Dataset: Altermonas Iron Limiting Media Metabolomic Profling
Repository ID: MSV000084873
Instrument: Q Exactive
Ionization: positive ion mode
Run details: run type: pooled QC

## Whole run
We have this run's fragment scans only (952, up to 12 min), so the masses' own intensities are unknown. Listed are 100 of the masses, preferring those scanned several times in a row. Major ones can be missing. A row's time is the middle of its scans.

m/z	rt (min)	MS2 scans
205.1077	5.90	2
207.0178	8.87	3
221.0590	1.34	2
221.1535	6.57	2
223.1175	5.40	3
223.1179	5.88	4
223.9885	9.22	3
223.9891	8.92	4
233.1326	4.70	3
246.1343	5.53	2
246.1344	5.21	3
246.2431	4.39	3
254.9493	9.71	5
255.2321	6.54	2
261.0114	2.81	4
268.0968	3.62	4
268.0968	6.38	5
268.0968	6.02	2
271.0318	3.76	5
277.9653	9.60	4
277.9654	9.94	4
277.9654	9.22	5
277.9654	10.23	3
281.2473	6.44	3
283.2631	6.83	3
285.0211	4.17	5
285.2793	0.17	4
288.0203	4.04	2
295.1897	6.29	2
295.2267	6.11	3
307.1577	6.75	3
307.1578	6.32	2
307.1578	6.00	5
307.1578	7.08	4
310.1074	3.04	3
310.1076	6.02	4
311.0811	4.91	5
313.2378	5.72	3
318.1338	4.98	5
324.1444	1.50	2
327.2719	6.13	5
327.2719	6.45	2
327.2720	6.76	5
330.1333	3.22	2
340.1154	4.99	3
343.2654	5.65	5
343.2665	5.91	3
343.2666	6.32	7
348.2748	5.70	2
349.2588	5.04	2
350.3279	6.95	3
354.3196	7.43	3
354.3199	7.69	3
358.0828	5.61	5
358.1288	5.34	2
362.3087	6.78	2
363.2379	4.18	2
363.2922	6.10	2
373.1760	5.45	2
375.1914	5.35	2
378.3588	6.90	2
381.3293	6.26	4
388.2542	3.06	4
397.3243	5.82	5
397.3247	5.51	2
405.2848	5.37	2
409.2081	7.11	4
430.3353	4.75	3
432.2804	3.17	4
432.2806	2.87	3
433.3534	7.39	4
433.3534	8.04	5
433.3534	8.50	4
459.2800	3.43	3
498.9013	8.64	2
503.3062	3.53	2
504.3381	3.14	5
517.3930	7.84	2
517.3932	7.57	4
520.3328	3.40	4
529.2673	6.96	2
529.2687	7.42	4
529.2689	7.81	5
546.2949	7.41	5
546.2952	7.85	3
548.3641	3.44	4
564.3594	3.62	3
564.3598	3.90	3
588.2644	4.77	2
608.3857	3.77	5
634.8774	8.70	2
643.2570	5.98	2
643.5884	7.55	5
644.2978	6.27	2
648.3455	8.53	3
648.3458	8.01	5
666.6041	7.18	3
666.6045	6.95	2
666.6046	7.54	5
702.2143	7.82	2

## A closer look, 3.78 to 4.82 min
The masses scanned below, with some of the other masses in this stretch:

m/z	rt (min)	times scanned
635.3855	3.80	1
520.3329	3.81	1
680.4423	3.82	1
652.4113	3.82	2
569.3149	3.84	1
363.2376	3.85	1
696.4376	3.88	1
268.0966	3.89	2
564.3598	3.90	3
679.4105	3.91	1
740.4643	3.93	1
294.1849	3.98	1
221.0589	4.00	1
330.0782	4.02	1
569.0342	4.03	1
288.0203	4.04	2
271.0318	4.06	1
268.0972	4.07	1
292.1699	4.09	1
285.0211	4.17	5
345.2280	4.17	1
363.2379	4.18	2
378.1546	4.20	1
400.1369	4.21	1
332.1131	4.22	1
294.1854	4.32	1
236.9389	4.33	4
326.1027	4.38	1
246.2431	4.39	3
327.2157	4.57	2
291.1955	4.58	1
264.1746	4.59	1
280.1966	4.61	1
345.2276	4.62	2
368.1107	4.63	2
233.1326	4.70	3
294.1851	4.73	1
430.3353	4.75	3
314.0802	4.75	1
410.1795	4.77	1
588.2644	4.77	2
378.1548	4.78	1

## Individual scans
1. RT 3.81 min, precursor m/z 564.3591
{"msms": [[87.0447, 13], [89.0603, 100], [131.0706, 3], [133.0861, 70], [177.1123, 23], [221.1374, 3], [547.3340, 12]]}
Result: dodecaethylene glycol, C24H50O13, [M+NH4]+, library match (level 2). SMILES OCCOCCOCCOCCOCCOCCOCCOCCOCCOCCOCCOCCO.
Peak formulas, by exact mass: 87.0447 C4H7O2+; 89.0603 C4H9O2+ from *CCOCCO; 131.0706 C6H11O3+; 133.0861 C6H13O3+ from *CCOCCOCCO; 177.1123 C8H17O4+ from *CCOCCOCCOCCO; 547.3340 C24H51O13+ loss of NH3

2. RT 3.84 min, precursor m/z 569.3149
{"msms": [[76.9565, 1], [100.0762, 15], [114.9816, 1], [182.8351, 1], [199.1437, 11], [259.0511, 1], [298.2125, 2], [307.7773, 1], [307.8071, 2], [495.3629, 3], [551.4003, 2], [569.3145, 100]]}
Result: Comes out with scan 1, and together they fit one molecule, C24H50O13, as [M+NH4]+ there and [M+Na]+ here. The ion is then C24H50NaO13+.

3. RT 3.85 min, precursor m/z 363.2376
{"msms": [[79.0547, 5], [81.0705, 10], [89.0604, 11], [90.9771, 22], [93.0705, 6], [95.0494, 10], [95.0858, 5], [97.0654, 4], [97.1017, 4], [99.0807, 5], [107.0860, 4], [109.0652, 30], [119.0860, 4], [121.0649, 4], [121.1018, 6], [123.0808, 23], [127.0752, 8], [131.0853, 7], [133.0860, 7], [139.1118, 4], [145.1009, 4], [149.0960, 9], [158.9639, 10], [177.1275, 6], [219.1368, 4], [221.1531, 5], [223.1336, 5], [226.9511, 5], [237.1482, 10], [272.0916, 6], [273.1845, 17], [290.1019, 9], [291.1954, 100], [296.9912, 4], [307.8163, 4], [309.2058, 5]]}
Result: Likely formula C18H34O7 ([M+H]+, ion C18H35O7+). (p = 0.80).
Peak formulas, by exact mass: 79.0547 C6H7+; 81.0705 C6H9+; 89.0604 C4H9O2+; 93.0705 C7H9+; 95.0494 C6H7O+; 95.0858 C7H11+; 97.0654 C6H9O+; 97.1017 C7H13+; 99.0807 C6H11O+; 107.0860 C8H11+; 109.0652 C7H9O+; 119.0860 C9H11+; 121.1018 C9H13+; 123.0808 C8H11O+; 127.0752 C7H11O2+; 131.0853 C10H11+; 133.0860 C6H13O3+; 145.1009 C11H13+; 149.0960 C10H13O+; 177.1275 C12H17O+; 291.1954 C18H27O3+; 309.2058 C18H29O4+ loss of 3 H2O

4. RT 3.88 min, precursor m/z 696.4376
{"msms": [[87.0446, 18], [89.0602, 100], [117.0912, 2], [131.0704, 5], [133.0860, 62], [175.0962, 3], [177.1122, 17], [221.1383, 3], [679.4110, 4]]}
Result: [M+NH4]+ of C30H62O16, probably HO-PEG15-OH, OCCOCCOCCOCCOCCOCCOCCOCCOCCOCCOCCOCCOCCOCCOCCO. (p = 0.89).
Ranked candidates for C30H62O16 [M+NH4]+: HO-PEG15-OH, OCCOCCOCCOCCOCCOCCOCCOCCOCCOCCOCCOCCOCCOCCOCCO (89%); something else (11%)
Peak formulas, by exact mass: 87.0446 C4H7O2+; 89.0602 C4H9O2+ from *CCOCCO; 131.0704 C6H11O3+; 133.0860 C6H13O3+ from *CCOCCOCCO; 177.1122 C8H17O4+ from *CCOCCOCCOCCO

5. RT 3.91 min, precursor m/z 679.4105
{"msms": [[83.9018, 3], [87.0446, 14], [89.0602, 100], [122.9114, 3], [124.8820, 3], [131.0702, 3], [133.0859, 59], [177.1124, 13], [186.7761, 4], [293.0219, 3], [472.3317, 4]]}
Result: Appears at about the same time as scan 4, and together they fit one molecule, C30H62O16, as [M+NH4]+ there and [M+H]+ here. [M+H]+ of C30H62O16, probably HO-PEG15-OH, OCCOCCOCCOCCOCCOCCOCCOCCOCCOCCOCCOCCOCCOCCOCCO. (p = 0.86). Likely class: Organooxygen compounds.
Ranked candidates for C30H62O16 [M+H]+: HO-PEG15-OH, OCCOCCOCCOCCOCCOCCOCCOCCOCCOCCOCCOCCOCCOCCOCCO (86%); something else (14%)
Peak formulas, by exact mass: 87.0446 C4H7O2+; 89.0602 C4H9O2+ from *CCOCCO; 133.0859 C6H13O3+ from *CCOCCOCCO; 177.1124 C8H17O4+ from *CCOCCOCCOCCO

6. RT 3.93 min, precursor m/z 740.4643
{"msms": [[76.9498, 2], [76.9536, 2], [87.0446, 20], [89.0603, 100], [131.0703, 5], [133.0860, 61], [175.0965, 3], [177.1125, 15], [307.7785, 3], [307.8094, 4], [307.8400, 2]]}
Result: [M+NH4]+ of C32H66O17, probably HO-PEG16-OH, OCCOCCOCCOCCOCCOCCOCCOCCOCCOCCOCCOCCOCCOCCOCCOCCO. (p = 0.82).
Ranked candidates for C32H66O17 [M+NH4]+: HO-PEG16-OH, OCCOCCOCCOCCOCCOCCOCCOCCOCCOCCOCCOCCOCCOCCOCCOCCO (82%); something else (18%)
Peak formulas, by exact mass: 87.0446 C4H7O2+; 89.0603 C4H9O2+ from *CCOCCO; 131.0703 C6H11O3+; 133.0860 C6H13O3+ from *CCOCCOCCO; 177.1125 C8H17O4+ from *CCOCCOCCOCCO

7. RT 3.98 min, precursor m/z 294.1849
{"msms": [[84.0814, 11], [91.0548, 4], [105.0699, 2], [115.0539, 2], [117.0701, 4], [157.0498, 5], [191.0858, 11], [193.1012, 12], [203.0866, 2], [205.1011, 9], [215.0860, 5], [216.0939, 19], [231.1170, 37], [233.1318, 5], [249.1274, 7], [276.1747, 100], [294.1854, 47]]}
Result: [M+H]+ of C20H23NO, probably E-10-Hydroxyamitriptyline, CN(C)CCC=C1c2ccccc2CC(O)c2ccccc21. (p = 0.74). Likely class: Dibenzocycloheptenes.
Ranked candidates for C20H23NO [M+H]+: E-10-Hydroxyamitriptyline, CN(C)CCC=C1c2ccccc2CC(O)c2ccccc21 (74%); CN(C)CCCC1(O)C=c2ccccc2=Cc2ccccc21 (4%); CN(C)CCCC1(O)c2ccccc2C=Cc2ccccc21 (4%); something else (18%)
Peak formulas, by exact mass: 84.0814 C5H10N+; 191.0858 C15H11+; 193.1012 C15H13+; 205.1011 C16H13+ loss of C4H11NO; 216.0939 C17H12+•; 231.1170 C18H15+; 249.1274 C18H17O+ loss of C2H7N; 276.1747 C20H22N+ loss of H2O; 294.1854 precursor

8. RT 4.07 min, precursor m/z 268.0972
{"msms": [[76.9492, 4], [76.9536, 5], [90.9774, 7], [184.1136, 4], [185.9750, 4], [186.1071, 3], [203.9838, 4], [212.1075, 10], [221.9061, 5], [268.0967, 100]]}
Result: Ion formula C16H14NO3+; adduct and structure open.

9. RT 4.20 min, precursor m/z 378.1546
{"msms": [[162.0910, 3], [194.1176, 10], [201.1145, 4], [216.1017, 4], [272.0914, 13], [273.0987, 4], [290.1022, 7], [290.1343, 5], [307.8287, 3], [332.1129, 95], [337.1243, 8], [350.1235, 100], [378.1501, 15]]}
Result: Best ion formula, uncertain: C19H24NO7+. (p = 0.75).
Peak formulas, by exact mass: 194.1176 C11H16NO2+; 272.0914 C15H14NO4+; 290.1022 C15H16NO5+ loss of C4H8O2; 332.1129 C17H18NO6+ loss of C2H6O; 350.1235 C17H20NO7+ loss of C2H4

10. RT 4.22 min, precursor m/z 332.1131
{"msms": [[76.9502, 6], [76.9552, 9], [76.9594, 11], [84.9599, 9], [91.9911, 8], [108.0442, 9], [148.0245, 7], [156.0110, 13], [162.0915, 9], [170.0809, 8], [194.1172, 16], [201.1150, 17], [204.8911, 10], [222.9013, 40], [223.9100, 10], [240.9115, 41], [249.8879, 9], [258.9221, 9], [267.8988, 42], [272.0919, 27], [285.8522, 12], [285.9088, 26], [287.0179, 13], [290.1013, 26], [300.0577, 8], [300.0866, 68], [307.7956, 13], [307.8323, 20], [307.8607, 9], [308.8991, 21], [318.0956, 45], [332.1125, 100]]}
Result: Neutral losses: CH4O to 300.0866, C2H4O2 to 272.0919.

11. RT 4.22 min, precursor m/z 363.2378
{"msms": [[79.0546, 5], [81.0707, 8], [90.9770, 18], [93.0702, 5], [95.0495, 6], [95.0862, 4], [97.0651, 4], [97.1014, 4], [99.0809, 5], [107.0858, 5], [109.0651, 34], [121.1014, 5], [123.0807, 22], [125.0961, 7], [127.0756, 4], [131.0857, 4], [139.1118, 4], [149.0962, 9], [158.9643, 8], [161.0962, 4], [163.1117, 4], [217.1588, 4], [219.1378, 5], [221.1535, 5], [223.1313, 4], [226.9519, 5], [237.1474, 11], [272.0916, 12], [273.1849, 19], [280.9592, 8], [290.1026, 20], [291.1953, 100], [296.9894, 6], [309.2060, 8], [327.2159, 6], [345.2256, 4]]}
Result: Likely formula C18H34O7 ([M+H]+, ion C18H35O7+). (p = 0.80).
Peak formulas, by exact mass: 79.0546 C6H7+; 81.0707 C6H9+; 93.0702 C7H9+; 95.0495 C6H7O+; 95.0862 C7H11+; 97.1014 C7H13+; 99.0809 C6H11O+; 107.0858 C8H11+; 109.0651 C7H9O+; 121.1014 C9H13+; 123.0807 C8H11O+; 125.0961 C8H13O+; 127.0756 C7H11O2+; 131.0857 C10H11+; 149.0962 C10H13O+; 163.1117 C11H15O+; 273.1849 C18H25O2+; 291.1953 C18H27O3+; 309.2060 C18H29O4+ loss of 3 H2O

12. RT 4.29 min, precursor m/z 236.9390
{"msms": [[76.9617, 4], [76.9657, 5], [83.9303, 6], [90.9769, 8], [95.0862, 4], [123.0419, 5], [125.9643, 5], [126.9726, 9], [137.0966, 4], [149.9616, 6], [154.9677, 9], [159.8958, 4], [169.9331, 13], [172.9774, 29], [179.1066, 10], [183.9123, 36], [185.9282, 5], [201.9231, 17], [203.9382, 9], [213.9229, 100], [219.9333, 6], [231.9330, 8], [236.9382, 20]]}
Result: Likely inorganic or metal-containing ion. (p = 0.80)

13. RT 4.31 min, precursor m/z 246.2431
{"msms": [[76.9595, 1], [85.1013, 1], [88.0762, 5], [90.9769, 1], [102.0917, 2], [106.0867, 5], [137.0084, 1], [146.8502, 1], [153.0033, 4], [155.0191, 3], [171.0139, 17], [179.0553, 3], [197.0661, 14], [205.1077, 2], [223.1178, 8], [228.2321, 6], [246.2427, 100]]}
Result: Best ion formula, uncertain: C14H32NO2+.

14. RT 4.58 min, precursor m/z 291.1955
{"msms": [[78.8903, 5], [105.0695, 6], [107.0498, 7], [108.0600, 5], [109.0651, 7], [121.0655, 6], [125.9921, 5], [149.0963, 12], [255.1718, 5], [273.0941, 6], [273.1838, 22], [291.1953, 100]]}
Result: Likely formula C18H26O3 ([M+H]+, ion C18H27O3+).

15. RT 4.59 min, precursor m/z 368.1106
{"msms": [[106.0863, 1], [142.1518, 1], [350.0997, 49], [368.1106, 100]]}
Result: Ranked ion formulas (unconfirmed): C18H19NNaO6+ 0.65; C15H18N3O8+ 0.09. If right, neutral C18H19NO6, [M+Na]+.

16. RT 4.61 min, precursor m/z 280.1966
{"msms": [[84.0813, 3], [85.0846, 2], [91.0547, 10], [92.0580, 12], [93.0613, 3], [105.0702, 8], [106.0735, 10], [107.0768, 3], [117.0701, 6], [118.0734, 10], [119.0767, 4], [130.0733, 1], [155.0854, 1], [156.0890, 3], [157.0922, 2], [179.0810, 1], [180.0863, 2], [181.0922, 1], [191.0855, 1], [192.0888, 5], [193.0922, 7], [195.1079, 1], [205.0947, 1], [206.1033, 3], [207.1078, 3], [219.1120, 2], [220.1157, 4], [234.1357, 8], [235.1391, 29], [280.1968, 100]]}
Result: Neutral losses: C2H7N to 235.1391.

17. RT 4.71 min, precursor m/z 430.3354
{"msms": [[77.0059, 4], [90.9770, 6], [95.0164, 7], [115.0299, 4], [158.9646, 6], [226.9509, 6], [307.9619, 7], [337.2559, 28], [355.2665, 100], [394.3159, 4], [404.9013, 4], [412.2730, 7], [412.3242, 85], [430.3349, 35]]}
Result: Ranked ion formulas (unconfirmed): C24H48NO3S+ 0.84. If right, neutral C24H47NO3S, [M+H]+. Under C24H48NO3S+: peaks explained: 412.3242 C24H46NO2S+, 394.3159 C24H44NOS+, 355.2665 C21H39O2S+, 337.2559 C21H37OS+, 95.0164 C2H7O2S+.

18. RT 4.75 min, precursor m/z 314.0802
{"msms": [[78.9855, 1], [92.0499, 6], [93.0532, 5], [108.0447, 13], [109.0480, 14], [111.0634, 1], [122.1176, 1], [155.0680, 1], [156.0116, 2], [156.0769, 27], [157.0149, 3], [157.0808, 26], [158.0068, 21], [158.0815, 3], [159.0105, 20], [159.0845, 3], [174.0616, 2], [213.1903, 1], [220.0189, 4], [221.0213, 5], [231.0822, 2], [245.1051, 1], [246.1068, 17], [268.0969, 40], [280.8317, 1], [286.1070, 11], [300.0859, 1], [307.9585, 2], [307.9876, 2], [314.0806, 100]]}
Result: Small ions: 156.0769 C6H10N3O2+, 108.0447 C6H6NO+, 92.0499 C6H6N+.

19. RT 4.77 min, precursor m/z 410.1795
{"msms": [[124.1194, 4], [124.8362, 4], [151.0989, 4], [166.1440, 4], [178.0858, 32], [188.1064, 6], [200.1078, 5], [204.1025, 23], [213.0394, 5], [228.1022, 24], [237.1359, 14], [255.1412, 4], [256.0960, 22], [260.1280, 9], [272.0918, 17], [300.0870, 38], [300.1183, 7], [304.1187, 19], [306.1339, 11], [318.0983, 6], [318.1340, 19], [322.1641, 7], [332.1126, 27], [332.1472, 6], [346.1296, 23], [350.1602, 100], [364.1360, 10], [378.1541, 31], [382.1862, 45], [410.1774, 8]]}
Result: Likely formula C20H27NO8 ([M+H]+, ion C20H28NO8+). (p = 0.83).
Peak formulas, by exact mass: 178.0858 C10H12NO2+; 200.1078 C13H14NO+; 204.1025 C12H14NO2+; 213.0394 C9H9O6+; 228.1022 C14H14NO2+; 237.1359 C13H19NO3+•; 256.0960 C12H16O6+•; 260.1280 C15H18NO3+; 304.1187 C16H18NO5+; 306.1339 C16H20NO5+; 318.1340 C17H20NO5+ loss of C3H8O3; 332.1126 C17H18NO6+; 346.1296 C18H20NO6+; 350.1602 C18H24NO6+ loss of C2H4O2; 382.1862 C19H28NO7+ loss of CO; 410.1774 precursor

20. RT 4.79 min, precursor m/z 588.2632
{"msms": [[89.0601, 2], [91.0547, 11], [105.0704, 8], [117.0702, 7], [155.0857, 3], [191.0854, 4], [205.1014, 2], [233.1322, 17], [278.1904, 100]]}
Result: Small ions: 117.0702 C9H9+, 105.0704 C8H9+, 91.0547 C7H7+. Ranked ion formulas (unconfirmed): C25H43NNaO13+ 0.39; C27H42NO13+ 0.13.

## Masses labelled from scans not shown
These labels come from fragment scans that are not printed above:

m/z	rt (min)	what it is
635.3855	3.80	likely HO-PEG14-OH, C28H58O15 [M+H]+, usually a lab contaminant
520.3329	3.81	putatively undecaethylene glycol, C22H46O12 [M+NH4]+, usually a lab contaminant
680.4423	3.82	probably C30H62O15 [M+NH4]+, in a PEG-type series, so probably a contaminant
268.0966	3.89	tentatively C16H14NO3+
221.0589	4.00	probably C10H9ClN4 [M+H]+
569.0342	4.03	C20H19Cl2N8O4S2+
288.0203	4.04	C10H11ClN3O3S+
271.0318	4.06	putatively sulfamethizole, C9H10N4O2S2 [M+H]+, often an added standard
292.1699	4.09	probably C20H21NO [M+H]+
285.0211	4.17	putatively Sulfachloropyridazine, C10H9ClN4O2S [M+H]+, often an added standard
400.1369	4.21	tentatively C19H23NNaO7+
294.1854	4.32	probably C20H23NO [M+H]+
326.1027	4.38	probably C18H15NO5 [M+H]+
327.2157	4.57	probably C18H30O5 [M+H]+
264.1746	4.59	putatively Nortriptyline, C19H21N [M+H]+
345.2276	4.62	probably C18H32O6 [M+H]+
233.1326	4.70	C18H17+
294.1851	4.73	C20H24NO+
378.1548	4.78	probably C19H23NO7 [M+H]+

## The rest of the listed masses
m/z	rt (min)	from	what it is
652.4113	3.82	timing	probably [M+NH4]+ of the molecule that gives 635.3855 (likely HO-PEG14-OH), usually a lab contaminant
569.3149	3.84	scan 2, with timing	probably [M+Na]+ of the molecule that gives 564.3598 (putatively dodecaethylene glycol), usually a lab contaminant
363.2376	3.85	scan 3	probably C18H34O7 [M+H]+
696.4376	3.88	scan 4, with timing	probably [M+NH4]+ of the molecule that gives 679.4105 (likely HO-PEG15-OH), usually a lab contaminant
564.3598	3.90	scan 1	putatively dodecaethylene glycol, C24H50O13 [M+NH4]+, usually a lab contaminant
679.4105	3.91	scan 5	likely HO-PEG15-OH, C30H62O16 [M+H]+, usually a lab contaminant
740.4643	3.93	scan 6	likely HO-PEG16-OH, C32H66O17 [M+NH4]+, usually a lab contaminant
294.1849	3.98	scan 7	likely E-10-Hydroxyamitriptyline, C20H23NO [M+H]+
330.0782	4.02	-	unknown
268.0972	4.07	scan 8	probably C16H14NO3+
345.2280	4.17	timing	probably [M+H-H2O]+ of the molecule that gives 363.2379 (C18H34O7)
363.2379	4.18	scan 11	probably C18H34O7 [M+H]+
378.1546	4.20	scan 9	tentatively C19H24NO7+
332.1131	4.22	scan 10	unknown
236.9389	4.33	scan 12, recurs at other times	probably an inorganic or metal-containing ion (perhaps background, or a peak's tail)
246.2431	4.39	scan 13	tentatively C14H32NO2+
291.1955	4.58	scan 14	probably C18H26O3 [M+H]+
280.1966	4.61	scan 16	unknown
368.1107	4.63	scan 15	unknown
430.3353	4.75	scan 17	unknown
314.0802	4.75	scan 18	unknown
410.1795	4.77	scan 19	probably C20H27NO8 [M+H]+
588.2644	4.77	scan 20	unknown

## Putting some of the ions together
- At 3.80 min, 2 masses probably come from one molecule, likely HO-PEG14-OH (C28H58O15), usually a lab contaminant: 635.3855 [M+H]+ and 652.4113 [M+NH4]+.
- At 3.90 min, 2 masses probably come from one molecule, putatively dodecaethylene glycol (C24H50O13), usually a lab contaminant: 564.3598 [M+NH4]+ and 569.3149 [M+Na]+.
- At 3.91 min, 2 masses probably come from one molecule, likely HO-PEG15-OH (C30H62O16), usually a lab contaminant: 679.4105 [M+H]+ and 696.4376 [M+NH4]+.
- At 4.18 min, 2 masses probably come from one molecule, C18H34O7: 363.2379 [M+H]+ and 345.2280 [M+H-H2O]+.